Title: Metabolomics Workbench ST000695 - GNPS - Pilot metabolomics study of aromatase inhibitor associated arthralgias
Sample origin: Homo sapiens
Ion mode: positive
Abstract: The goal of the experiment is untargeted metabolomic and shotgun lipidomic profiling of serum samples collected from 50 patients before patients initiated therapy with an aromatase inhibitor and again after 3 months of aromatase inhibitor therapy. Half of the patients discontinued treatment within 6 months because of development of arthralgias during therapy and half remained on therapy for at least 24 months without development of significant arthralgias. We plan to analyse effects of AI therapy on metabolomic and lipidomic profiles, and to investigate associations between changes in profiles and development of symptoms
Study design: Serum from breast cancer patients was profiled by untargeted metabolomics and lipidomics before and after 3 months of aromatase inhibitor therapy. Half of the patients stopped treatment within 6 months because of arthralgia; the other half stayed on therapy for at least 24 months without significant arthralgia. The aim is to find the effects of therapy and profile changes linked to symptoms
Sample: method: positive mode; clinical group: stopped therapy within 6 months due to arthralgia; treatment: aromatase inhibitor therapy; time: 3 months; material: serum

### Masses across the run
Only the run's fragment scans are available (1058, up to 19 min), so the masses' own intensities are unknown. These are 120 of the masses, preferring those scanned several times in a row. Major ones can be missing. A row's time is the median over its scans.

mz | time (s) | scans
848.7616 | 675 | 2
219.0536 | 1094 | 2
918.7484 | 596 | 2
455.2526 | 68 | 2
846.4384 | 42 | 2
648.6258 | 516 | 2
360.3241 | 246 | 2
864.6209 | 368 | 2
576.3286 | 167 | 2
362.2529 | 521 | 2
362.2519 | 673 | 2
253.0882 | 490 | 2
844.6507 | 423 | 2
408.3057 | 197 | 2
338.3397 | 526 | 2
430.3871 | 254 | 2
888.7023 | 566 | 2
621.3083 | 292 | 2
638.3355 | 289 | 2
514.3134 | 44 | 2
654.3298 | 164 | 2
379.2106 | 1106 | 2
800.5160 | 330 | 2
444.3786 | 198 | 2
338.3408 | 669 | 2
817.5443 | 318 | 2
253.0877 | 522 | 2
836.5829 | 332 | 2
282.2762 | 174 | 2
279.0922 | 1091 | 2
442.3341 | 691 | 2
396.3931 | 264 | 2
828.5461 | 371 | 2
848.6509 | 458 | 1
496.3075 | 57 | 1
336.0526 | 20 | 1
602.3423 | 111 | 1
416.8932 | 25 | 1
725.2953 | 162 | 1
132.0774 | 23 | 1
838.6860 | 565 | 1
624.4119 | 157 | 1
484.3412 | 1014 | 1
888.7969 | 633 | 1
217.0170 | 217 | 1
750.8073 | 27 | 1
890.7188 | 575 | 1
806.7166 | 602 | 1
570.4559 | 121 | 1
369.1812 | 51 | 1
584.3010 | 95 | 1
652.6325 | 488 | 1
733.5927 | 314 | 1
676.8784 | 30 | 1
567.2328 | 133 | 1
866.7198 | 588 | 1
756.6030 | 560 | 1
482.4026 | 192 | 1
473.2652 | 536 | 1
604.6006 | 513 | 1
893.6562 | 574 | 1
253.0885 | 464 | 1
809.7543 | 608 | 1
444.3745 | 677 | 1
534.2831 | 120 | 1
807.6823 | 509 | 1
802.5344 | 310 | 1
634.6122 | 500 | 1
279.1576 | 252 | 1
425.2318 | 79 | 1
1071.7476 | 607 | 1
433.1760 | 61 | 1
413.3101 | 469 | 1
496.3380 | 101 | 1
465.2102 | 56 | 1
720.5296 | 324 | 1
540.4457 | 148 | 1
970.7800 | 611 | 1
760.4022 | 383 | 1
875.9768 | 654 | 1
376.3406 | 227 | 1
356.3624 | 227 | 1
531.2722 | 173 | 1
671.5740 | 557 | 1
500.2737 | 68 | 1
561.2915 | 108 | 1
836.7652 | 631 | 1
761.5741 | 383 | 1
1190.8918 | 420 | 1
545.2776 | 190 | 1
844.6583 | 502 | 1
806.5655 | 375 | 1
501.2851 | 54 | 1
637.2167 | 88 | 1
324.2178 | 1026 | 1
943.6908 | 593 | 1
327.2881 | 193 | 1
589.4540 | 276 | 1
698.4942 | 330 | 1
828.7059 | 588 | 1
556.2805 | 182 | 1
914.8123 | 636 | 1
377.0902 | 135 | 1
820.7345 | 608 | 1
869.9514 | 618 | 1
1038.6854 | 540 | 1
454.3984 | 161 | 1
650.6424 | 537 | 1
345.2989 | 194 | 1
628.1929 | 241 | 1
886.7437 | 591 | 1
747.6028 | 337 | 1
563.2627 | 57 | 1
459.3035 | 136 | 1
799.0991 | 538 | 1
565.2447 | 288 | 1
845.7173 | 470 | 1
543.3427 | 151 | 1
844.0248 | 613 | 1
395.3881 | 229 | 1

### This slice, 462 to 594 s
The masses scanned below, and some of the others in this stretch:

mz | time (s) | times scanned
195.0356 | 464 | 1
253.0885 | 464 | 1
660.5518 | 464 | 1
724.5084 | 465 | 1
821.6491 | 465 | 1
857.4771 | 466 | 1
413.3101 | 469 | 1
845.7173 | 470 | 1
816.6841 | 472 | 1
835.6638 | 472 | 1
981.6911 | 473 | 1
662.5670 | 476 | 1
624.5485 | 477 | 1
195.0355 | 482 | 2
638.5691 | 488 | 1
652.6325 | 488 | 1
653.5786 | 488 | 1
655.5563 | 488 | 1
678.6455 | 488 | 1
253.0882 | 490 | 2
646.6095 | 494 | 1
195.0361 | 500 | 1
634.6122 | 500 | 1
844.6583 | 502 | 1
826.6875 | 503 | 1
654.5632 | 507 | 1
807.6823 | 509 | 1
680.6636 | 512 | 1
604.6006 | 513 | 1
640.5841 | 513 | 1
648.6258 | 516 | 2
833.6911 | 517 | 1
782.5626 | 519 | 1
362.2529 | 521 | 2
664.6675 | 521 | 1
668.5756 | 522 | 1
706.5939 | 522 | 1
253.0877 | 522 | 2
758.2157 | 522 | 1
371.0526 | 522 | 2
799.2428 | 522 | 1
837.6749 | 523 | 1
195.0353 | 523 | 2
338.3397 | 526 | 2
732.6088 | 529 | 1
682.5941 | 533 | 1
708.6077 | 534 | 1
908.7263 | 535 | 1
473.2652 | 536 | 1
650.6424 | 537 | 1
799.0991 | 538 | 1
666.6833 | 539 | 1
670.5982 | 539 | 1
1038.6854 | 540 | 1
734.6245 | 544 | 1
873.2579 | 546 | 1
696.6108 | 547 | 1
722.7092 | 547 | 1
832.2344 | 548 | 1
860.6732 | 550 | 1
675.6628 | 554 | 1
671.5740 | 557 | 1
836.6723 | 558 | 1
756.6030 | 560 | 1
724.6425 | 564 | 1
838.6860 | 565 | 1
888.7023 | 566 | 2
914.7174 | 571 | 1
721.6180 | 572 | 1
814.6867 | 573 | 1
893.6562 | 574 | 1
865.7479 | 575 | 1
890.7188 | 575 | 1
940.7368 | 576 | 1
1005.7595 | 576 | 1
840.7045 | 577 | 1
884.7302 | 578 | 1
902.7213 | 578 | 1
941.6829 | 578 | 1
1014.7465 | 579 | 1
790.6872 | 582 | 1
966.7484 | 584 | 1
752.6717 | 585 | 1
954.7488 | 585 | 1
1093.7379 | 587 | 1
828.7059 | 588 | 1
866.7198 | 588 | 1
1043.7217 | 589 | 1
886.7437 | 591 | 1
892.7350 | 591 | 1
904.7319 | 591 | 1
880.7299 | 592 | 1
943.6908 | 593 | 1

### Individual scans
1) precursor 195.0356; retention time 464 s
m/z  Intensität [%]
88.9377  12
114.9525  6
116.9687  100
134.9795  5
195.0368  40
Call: Likely inorganic or metal-containing ion. Estimated probability 0.80.

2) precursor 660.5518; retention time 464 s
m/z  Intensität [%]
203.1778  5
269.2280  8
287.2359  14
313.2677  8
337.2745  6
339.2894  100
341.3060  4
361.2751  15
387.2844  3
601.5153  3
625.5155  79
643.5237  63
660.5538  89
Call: The ion is C41H74NO5+. Estimated probability 1.00. Class: Glycerolipids.
Peak formulas, by exact mass: 269.2280 C20H29+ | 287.2359 C20H31O+ | 337.2745 C21H37O3+ | 339.2894 C21H39O3+ | 361.2751 C23H37O3+ | 625.5155 C41H69O4+ | 660.5538 C41H74NO5+ precursor

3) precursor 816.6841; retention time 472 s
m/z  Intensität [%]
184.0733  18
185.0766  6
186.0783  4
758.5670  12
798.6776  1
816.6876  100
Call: Level 3: PC O-39:1 | C47H94NO7P | [M+H]+.
Peak formulas, by exact mass: 184.0733 C5H15NO4P+ | 798.6776 C47H93NO6P+ | 816.6876 C47H95NO7P+ precursor

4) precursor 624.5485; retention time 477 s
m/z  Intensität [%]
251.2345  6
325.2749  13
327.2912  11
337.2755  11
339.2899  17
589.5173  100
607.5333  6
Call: Likely formula C38H70O5 ([M+NH4]+, ion C38H74NO5+). Estimated probability 0.98. Class: Glycerolipids.
Peak formulas, by exact mass: 325.2749 C20H37O3+ | 327.2912 C20H39O3+ | 337.2755 C21H37O3+ | 339.2899 C21H39O3+ | 589.5173 C38H69O4+ | 607.5333 C38H71O5+

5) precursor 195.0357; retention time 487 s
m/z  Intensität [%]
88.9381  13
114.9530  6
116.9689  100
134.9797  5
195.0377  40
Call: Likely inorganic or metal-containing ion. Estimated probability 0.80.

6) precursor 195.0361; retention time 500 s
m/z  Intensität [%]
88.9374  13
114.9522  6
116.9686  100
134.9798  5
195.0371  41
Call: Likely inorganic or metal-containing ion. Estimated probability 0.80.

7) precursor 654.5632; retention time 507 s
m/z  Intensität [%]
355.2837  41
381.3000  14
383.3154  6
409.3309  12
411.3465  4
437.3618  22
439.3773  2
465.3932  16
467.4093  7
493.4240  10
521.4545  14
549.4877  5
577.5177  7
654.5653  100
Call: [M+NH4]+ of TG 36:1, C39H72O6 (rule-based lipid annotation).
Peak formulas, by exact mass: 355.2837 C21H39O4+ | 381.3000 C23H41O4+ | 383.3154 C23H43O4+ | 409.3309 C25H45O4+ | 411.3465 C25H47O4+ | 437.3618 C27H49O4+ | 439.3773 C27H51O4+ | 465.3932 C29H53O4+ | 467.4093 C29H55O4+ | 493.4240 C31H57O4+ | 521.4545 C33H61O4+ | 549.4877 C35H65O4+ | 577.5177 C37H69O4+ | 654.5653 C39H76NO6+ precursor

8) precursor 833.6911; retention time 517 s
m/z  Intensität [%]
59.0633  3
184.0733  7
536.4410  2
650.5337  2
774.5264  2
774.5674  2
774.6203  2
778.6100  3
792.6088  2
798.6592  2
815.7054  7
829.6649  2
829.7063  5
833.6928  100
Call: Precursor loses H2O + NH3 to 798.6592, C3H9N to 774.6203.

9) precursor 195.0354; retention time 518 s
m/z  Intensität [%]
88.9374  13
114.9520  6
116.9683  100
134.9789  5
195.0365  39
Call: Likely inorganic or metal-containing ion. Estimated probability 0.80.

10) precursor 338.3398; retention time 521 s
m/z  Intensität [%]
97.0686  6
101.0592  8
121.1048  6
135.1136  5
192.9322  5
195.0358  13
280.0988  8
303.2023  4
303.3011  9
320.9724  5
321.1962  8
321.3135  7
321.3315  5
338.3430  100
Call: Ion formula probably C22H44NO+.

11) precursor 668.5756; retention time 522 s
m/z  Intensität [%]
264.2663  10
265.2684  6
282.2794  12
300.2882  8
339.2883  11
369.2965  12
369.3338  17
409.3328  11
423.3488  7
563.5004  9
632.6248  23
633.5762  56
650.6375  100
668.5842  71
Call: Ion formula probably C40H78NO6+. The call may need more than this one scan.

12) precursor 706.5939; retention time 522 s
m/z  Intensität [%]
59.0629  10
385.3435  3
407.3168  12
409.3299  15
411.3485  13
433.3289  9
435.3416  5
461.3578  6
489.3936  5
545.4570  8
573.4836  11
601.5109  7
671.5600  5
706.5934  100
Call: Ion formula probably C43H80NO6+. Estimated probability 0.69.
Peak formulas, by exact mass: 407.3168 C25H43O4+ | 409.3299 C25H45O4+ | 411.3485 C25H47O4+ | 433.3289 C27H45O4+ | 489.3936 C31H53O4+ | 545.4570 C35H61O4+ | 573.4836 C37H65O4+ | 601.5109 C38H67NO4+• | 671.5600 C43H75O5+ | 706.5934 C43H80NO6+ precursor

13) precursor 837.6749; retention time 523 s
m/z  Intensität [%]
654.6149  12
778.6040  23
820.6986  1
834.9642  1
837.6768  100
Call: A weak lead: SM 42:1;O2, C47H95N2O6P, [M+Na]+. A better scan would help confirm this. Estimated probability 0.68.
Peak formulas, by exact mass: 778.6040 C44H86NNaO6P+ | 837.6768 C47H95N2NaO6P+ precursor

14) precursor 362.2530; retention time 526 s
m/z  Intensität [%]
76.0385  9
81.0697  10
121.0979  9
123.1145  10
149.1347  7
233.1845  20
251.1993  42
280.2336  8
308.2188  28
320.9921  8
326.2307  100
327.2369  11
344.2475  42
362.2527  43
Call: Fragments with one fitting formula: 81.0697 C6H9+, 76.0385 C2H6NO2+.

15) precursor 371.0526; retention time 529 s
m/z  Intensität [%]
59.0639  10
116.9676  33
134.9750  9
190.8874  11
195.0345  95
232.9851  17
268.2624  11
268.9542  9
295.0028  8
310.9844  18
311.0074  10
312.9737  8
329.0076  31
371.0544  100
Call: Likely metal adduct ion. A better scan would help confirm this. Estimated probability 0.76.

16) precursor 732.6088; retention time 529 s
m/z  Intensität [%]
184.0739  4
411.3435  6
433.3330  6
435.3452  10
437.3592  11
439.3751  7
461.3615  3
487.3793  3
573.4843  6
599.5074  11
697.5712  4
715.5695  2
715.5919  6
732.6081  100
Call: Formula only (level 4): ion C45H82NO6+; adduct uncertain.
Peak formulas, by exact mass: 433.3330 C27H45O4+ | 435.3452 C27H47O4+ | 439.3751 C27H51O4+ | 461.3615 C29H49O4+ | 487.3793 C31H51O4+ | 573.4843 C37H65O4+ | 715.5919 C45H79O6+ | 732.6081 C45H82NO6+ precursor

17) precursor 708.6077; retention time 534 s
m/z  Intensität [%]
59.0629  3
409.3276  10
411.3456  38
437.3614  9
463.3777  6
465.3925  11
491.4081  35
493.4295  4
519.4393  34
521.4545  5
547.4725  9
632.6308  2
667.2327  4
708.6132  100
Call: Lipid: TG 40:2 (C43H78O6, [M+NH4]+).
Peak formulas, by exact mass: 411.3456 C25H47O4+ | 437.3614 C27H49O4+ | 463.3777 C29H51O4+ | 465.3925 C29H53O4+ | 491.4081 C31H55O4+ | 519.4393 C33H59O4+ | 521.4545 C33H61O4+ | 547.4725 C35H63O4+ | 708.6132 C43H82NO6+ precursor

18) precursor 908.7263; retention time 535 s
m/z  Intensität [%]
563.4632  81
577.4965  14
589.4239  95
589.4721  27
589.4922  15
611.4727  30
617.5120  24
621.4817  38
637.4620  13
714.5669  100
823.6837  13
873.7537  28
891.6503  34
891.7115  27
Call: The ion is C55H99NNaO7+. Another ion of the same compound would help confirm this. Estimated probability 0.93.
Peak formulas, by exact mass: 589.4721 C36H63NO5+• | 621.4817 C39H66NaO4+

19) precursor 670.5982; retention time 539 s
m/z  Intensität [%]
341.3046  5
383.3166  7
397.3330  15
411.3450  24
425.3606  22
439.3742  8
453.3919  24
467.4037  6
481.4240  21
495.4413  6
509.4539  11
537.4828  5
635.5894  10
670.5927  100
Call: The ion is C40H80NO6+. Estimated probability 0.95.
Peak formulas, by exact mass: 341.3046 C21H41O3+ | 383.3166 C23H43O4+ | 397.3330 C24H45O4+ | 411.3450 C25H47O4+ | 425.3606 C26H49O4+ | 453.3919 C28H53O4+ | 481.4240 C30H57O4+ | 495.4413 C31H59O4+ | 509.4539 C32H61O4+ | 670.5927 C40H80NO6+ precursor

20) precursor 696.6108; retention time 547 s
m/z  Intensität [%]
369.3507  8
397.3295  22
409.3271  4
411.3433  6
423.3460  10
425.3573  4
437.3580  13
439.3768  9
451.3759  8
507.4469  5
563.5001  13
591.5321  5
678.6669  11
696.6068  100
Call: Lipid: TG 39:1 (C42H78O6, [M+NH4]+).
Peak formulas, by exact mass: 369.3507 C27H45+ | 397.3295 C24H45O4+ | 423.3460 C26H47O4+ | 439.3768 C27H51O4+ | 451.3759 C28H51O4+ | 563.5001 C36H67O4+ | 591.5321 C38H71O4+ | 696.6068 C42H82NO6+ precursor

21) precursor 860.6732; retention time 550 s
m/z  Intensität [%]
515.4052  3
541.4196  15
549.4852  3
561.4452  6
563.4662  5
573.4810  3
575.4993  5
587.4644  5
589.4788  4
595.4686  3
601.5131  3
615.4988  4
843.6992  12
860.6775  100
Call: [M+NH4]+ of TG 52:10, C55H86O6 (rule-based lipid annotation).
Peak formulas, by exact mass: 549.4852 C35H65O4+ | 563.4662 C35H63O5+ | 575.4993 C37H67O4+ | 587.4644 C37H63O5+ | 589.4788 C37H65O5+ | 595.4686 C39H63O4+ | 615.4988 C39H67O5+ | 860.6775 C55H90NO6+ precursor

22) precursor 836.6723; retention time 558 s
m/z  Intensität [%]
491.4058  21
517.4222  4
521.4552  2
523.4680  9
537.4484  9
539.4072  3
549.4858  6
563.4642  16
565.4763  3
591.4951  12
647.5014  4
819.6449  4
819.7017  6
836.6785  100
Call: triacylglycerol; TG 50:8; C53H86O6; [M+NH4]+. Only the total of carbons and double bonds is known.
Peak formulas, by exact mass: 517.4222 C33H57O4+ | 521.4552 C33H61O4+ | 537.4484 C33H61O5+ | 539.4072 C35H55O4+ | 549.4858 C35H65O4+ | 563.4642 C35H63O5+ | 591.4951 C37H67O5+ | 647.5014 C43H67O4+ | 819.6449 C53H87O6+ | 836.6785 C53H90NO6+ precursor

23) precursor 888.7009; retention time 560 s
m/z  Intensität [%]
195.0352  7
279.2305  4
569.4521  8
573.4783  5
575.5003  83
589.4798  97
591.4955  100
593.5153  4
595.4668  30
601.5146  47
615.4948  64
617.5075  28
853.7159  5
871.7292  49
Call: [M+NH4]+ of TG 54:10, C57H90O6 (rule-based lipid annotation).
Peak formulas, by exact mass: 575.5003 C37H67O4+ | 589.4798 C37H65O5+ | 591.4955 C37H67O5+ | 601.5146 C39H69O4+ | 615.4948 C39H67O5+

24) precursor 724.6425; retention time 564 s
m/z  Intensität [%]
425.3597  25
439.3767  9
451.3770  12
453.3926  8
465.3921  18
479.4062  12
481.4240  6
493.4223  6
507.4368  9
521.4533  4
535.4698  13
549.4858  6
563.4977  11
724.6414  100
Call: Level 3: TG 41:1 | C44H82O6 | [M+NH4]+. Only the total of carbons and double bonds is known.
Peak formulas, by exact mass: 425.3597 C26H49O4+ | 439.3767 C27H51O4+ | 451.3770 C28H51O4+ | 453.3926 C28H53O4+ | 465.3921 C29H53O4+ | 479.4062 C30H55O4+ | 481.4240 C30H57O4+ | 493.4223 C31H57O4+ | 521.4533 C33H61O4+ | 535.4698 C34H63O4+ | 549.4858 C35H65O4+ | 724.6414 C44H86NO6+ precursor

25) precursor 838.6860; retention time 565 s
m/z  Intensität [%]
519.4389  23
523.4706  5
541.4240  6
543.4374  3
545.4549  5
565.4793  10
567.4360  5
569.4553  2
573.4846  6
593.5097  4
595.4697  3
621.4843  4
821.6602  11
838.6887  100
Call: [M+NH4]+ of TG 50:7, C53H88O6 (rule-based lipid annotation).
Peak formulas, by exact mass: 519.4389 C33H59O4+ | 523.4706 C33H63O4+ | 541.4240 C35H57O4+ | 543.4374 C35H59O4+ | 545.4549 C35H61O4+ | 565.4793 C35H65O5+ | 569.4553 C37H61O4+ | 573.4846 C37H65O4+ | 593.5097 C37H69O5+ | 595.4697 C39H63O4+ | 621.4843 C41H65O4+ | 821.6602 C53H89O6+ | 838.6887 C53H92NO6+ precursor

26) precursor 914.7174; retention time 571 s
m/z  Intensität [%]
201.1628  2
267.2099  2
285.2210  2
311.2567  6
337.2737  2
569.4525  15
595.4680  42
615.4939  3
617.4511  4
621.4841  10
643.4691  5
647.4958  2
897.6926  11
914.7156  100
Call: triacylglycerol; TG 56:11; C59H92O6; [M+NH4]+.
Peak formulas, by exact mass: 201.1628 C15H21+ | 267.2099 C20H27+ | 285.2210 C20H29O+ | 311.2567 C19H35O3+ | 337.2737 C21H37O3+ | 569.4525 C37H61O4+ | 595.4680 C39H63O4+ | 615.4939 C39H67O5+ | 621.4841 C41H65O4+ | 643.4691 C43H63O4+ | 897.6926 C59H93O6+ | 914.7156 C59H96NO6+ precursor

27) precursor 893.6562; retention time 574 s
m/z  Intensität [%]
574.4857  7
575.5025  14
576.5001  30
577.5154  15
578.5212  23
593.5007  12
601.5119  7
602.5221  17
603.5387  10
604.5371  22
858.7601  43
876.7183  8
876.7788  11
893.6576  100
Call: The ion is C57H90NaO6+. Another ion of the same compound would help confirm this.

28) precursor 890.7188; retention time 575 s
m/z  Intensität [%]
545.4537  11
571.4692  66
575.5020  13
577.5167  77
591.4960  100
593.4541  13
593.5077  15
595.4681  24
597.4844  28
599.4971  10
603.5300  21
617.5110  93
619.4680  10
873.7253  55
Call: The ion is C57H96NO6+. Estimated probability 0.99.
Peak formulas, by exact mass: 545.4537 C35H61O4+ | 571.4692 C37H63O4+ | 575.5020 C37H67O4+ | 577.5167 C37H69O4+ | 591.4960 C37H67O5+ | 593.4541 C39H61O4+ | 595.4681 C39H63O4+ | 597.4844 C39H65O4+ | 617.5110 C39H69O5+ | 619.4680 C41H63O4+ | 873.7253 C57H95NO5+•

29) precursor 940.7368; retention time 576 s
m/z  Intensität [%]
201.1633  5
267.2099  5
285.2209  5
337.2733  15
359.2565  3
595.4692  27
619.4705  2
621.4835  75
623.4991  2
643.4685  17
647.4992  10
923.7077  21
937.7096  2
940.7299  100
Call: Lipid: TG 58:12 (C61H94O6, [M+NH4]+).
Peak formulas, by exact mass: 201.1633 C15H21+ | 267.2099 C20H27+ | 285.2209 C20H29O+ | 337.2733 C21H37O3+ | 595.4692 C39H63O4+ | 621.4835 C41H65O4+ | 643.4685 C43H63O4+ | 647.4992 C43H67O4+ | 923.7077 C61H95O6+ | 940.7299 C61H98NO6+ precursor

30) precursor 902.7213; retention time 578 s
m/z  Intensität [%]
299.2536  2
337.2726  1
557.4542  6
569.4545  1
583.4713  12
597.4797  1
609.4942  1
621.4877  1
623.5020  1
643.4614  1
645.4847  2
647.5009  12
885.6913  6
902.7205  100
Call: triacylglycerol; TG 55:10; C58H92O6; [M+NH4]+. Sum composition; the individual chains are not resolved.
Peak formulas, by exact mass: 337.2726 C21H37O3+ | 557.4542 C36H61O4+ | 569.4545 C37H61O4+ | 583.4713 C38H63O4+ | 621.4877 C41H65O4+ | 623.5020 C41H67O4+ | 643.4614 C42H61NO4+• | 645.4847 C43H65O4+ | 647.5009 C43H67O4+ | 885.6913 C58H93O6+ | 902.7205 C58H96NO6+ precursor

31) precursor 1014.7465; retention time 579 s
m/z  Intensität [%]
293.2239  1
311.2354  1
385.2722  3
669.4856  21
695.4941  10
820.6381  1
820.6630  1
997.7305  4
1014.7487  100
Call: The ion is C67H100NO6+. Estimated probability 0.92. Class: Glycerolipids.
Peak formulas, by exact mass: 311.2354 C22H31O+ | 385.2722 C25H37O3+ | 669.4856 C45H65O4+ | 695.4941 C46H65NO4+• | 820.6381 C59H82NO+ | 997.7305 C67H97O6+ | 1014.7487 C67H100NO6+ precursor

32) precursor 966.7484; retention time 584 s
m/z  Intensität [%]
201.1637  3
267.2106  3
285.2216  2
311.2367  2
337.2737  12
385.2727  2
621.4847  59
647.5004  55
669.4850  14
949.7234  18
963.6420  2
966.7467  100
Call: triacylglycerol; TG 60:13; C63H96O6; [M+NH4]+.
Peak formulas, by exact mass: 201.1637 C15H21+ | 267.2106 C20H27+ | 285.2216 C20H29O+ | 311.2367 C22H31O+ | 337.2737 C21H37O3+ | 621.4847 C41H65O4+ | 647.5004 C43H67O4+ | 669.4850 C45H65O4+ | 949.7234 C63H97O6+ | 966.7467 C63H100NO6+ precursor

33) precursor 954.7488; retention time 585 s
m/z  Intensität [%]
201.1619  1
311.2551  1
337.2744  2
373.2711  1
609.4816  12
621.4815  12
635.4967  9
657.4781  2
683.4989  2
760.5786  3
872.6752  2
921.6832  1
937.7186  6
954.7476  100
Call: Formula only (level 4): ion C62H100NO6+; adduct uncertain.
Peak formulas, by exact mass: 337.2744 C21H37O3+ | 373.2711 C24H37O3+ | 657.4781 C43H63NO4+• | 683.4989 C46H67O4+ | 872.6752 C56H90NO6+ | 954.7476 C62H100NO6+ precursor

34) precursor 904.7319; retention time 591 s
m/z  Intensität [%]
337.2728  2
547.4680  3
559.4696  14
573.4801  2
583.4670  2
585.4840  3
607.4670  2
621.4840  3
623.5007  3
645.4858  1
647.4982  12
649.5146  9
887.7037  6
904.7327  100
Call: The ion is C58H98NO6+. Estimated probability 0.99. Class: Glycerolipids.
Peak formulas, by exact mass: 337.2728 C21H37O3+ | 547.4680 C35H63O4+ | 559.4696 C36H63O4+ | 585.4840 C38H65O4+ | 621.4840 C41H65O4+ | 623.5007 C41H67O4+ | 645.4858 C43H65O4+ | 649.5146 C43H69O4+ | 904.7327 C58H98NO6+ precursor

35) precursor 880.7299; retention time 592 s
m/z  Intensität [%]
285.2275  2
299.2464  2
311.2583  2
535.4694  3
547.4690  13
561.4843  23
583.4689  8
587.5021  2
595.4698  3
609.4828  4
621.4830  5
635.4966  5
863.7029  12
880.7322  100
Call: The ion is C56H98NO6+. Estimated probability 0.96. Class: Glycerolipids.
Peak formulas, by exact mass: 311.2583 C19H35O3+ | 535.4694 C34H63O4+ | 547.4690 C35H63O4+ | 561.4843 C36H65O4+ | 583.4689 C38H63O4+ | 587.5021 C38H67O4+ | 595.4698 C39H63O4+ | 880.7322 C56H98NO6+ precursor

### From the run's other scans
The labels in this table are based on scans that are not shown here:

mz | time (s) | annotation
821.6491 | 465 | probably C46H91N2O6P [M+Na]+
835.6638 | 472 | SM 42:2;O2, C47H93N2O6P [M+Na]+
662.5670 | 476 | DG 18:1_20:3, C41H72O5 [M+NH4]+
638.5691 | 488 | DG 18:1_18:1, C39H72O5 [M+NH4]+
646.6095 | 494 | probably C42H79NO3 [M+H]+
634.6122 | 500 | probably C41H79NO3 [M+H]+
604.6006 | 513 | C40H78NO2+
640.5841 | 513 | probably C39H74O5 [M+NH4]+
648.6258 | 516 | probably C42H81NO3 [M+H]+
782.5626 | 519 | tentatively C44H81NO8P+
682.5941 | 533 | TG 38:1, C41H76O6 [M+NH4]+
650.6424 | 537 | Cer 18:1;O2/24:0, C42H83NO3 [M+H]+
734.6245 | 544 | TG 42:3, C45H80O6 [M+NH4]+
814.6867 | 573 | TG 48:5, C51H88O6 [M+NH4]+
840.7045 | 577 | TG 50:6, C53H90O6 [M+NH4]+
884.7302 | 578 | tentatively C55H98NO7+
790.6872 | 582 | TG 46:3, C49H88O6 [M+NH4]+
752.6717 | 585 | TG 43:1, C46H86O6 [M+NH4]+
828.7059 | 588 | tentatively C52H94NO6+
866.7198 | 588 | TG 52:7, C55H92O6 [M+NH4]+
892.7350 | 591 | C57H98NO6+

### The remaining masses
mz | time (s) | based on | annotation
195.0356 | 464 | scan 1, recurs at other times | probably an inorganic or metal-containing ion (perhaps background, or a peak's tail)
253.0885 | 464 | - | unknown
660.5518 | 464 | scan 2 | C41H74NO5+
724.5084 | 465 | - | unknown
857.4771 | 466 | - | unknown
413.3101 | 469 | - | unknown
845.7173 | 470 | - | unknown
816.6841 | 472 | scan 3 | PC O-39:1, C47H94NO7P [M+H]+
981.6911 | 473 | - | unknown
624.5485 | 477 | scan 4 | probably C38H70O5 [M+NH4]+
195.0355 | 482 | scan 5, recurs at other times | probably an inorganic or metal-containing ion (perhaps background, or a peak's tail)
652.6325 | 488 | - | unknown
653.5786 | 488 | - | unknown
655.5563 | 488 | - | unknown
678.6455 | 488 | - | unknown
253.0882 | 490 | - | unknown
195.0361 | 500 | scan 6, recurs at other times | probably an inorganic or metal-containing ion (perhaps background, or a peak's tail)
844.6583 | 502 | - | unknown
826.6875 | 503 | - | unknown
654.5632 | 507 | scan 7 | TG 36:1, C39H72O6 [M+NH4]+
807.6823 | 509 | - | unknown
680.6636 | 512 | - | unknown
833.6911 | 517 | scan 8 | unknown
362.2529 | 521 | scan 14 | unknown
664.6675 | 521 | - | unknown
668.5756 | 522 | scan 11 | tentatively C40H78NO6+
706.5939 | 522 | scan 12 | tentatively C43H80NO6+
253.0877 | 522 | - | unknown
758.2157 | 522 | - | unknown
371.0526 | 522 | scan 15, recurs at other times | probably a metal adduct ion (perhaps background, or a peak's tail)
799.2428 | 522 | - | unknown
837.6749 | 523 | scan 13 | tentatively SM 42:1;O2, C47H95N2O6P [M+Na]+
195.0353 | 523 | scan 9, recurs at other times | probably an inorganic or metal-containing ion (perhaps background, or a peak's tail)
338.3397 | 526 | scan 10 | tentatively C22H44NO+
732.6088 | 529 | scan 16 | C45H82NO6+
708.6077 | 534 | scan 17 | TG 40:2, C43H78O6 [M+NH4]+
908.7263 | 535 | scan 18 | probably C55H99NNaO7+
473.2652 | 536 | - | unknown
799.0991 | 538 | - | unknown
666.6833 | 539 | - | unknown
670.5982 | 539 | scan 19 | C40H80NO6+
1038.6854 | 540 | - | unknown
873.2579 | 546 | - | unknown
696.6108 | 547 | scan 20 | TG 39:1, C42H78O6 [M+NH4]+
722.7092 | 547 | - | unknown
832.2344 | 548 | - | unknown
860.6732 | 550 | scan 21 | TG 52:10, C55H86O6 [M+NH4]+
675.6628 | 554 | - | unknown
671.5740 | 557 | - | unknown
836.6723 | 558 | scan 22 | TG 50:8, C53H86O6 [M+NH4]+
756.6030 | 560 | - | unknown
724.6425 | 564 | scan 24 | TG 41:1, C44H82O6 [M+NH4]+
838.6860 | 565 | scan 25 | TG 50:7, C53H88O6 [M+NH4]+
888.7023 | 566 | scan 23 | TG 54:10, C57H90O6 [M+NH4]+
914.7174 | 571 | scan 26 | TG 56:11, C59H92O6 [M+NH4]+
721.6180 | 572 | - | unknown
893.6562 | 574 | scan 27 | probably C57H90NaO6+
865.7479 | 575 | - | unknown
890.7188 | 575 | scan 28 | C57H96NO6+
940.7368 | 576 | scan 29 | TG 58:12, C61H94O6 [M+NH4]+
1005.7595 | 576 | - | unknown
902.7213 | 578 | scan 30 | TG 55:10, C58H92O6 [M+NH4]+
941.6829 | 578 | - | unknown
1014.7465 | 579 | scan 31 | C67H100NO6+
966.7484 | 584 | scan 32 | TG 60:13, C63H96O6 [M+NH4]+
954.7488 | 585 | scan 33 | C62H100NO6+
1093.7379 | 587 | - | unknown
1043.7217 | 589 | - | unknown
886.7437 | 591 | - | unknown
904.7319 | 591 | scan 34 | C58H98NO6+
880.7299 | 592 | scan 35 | C56H98NO6+
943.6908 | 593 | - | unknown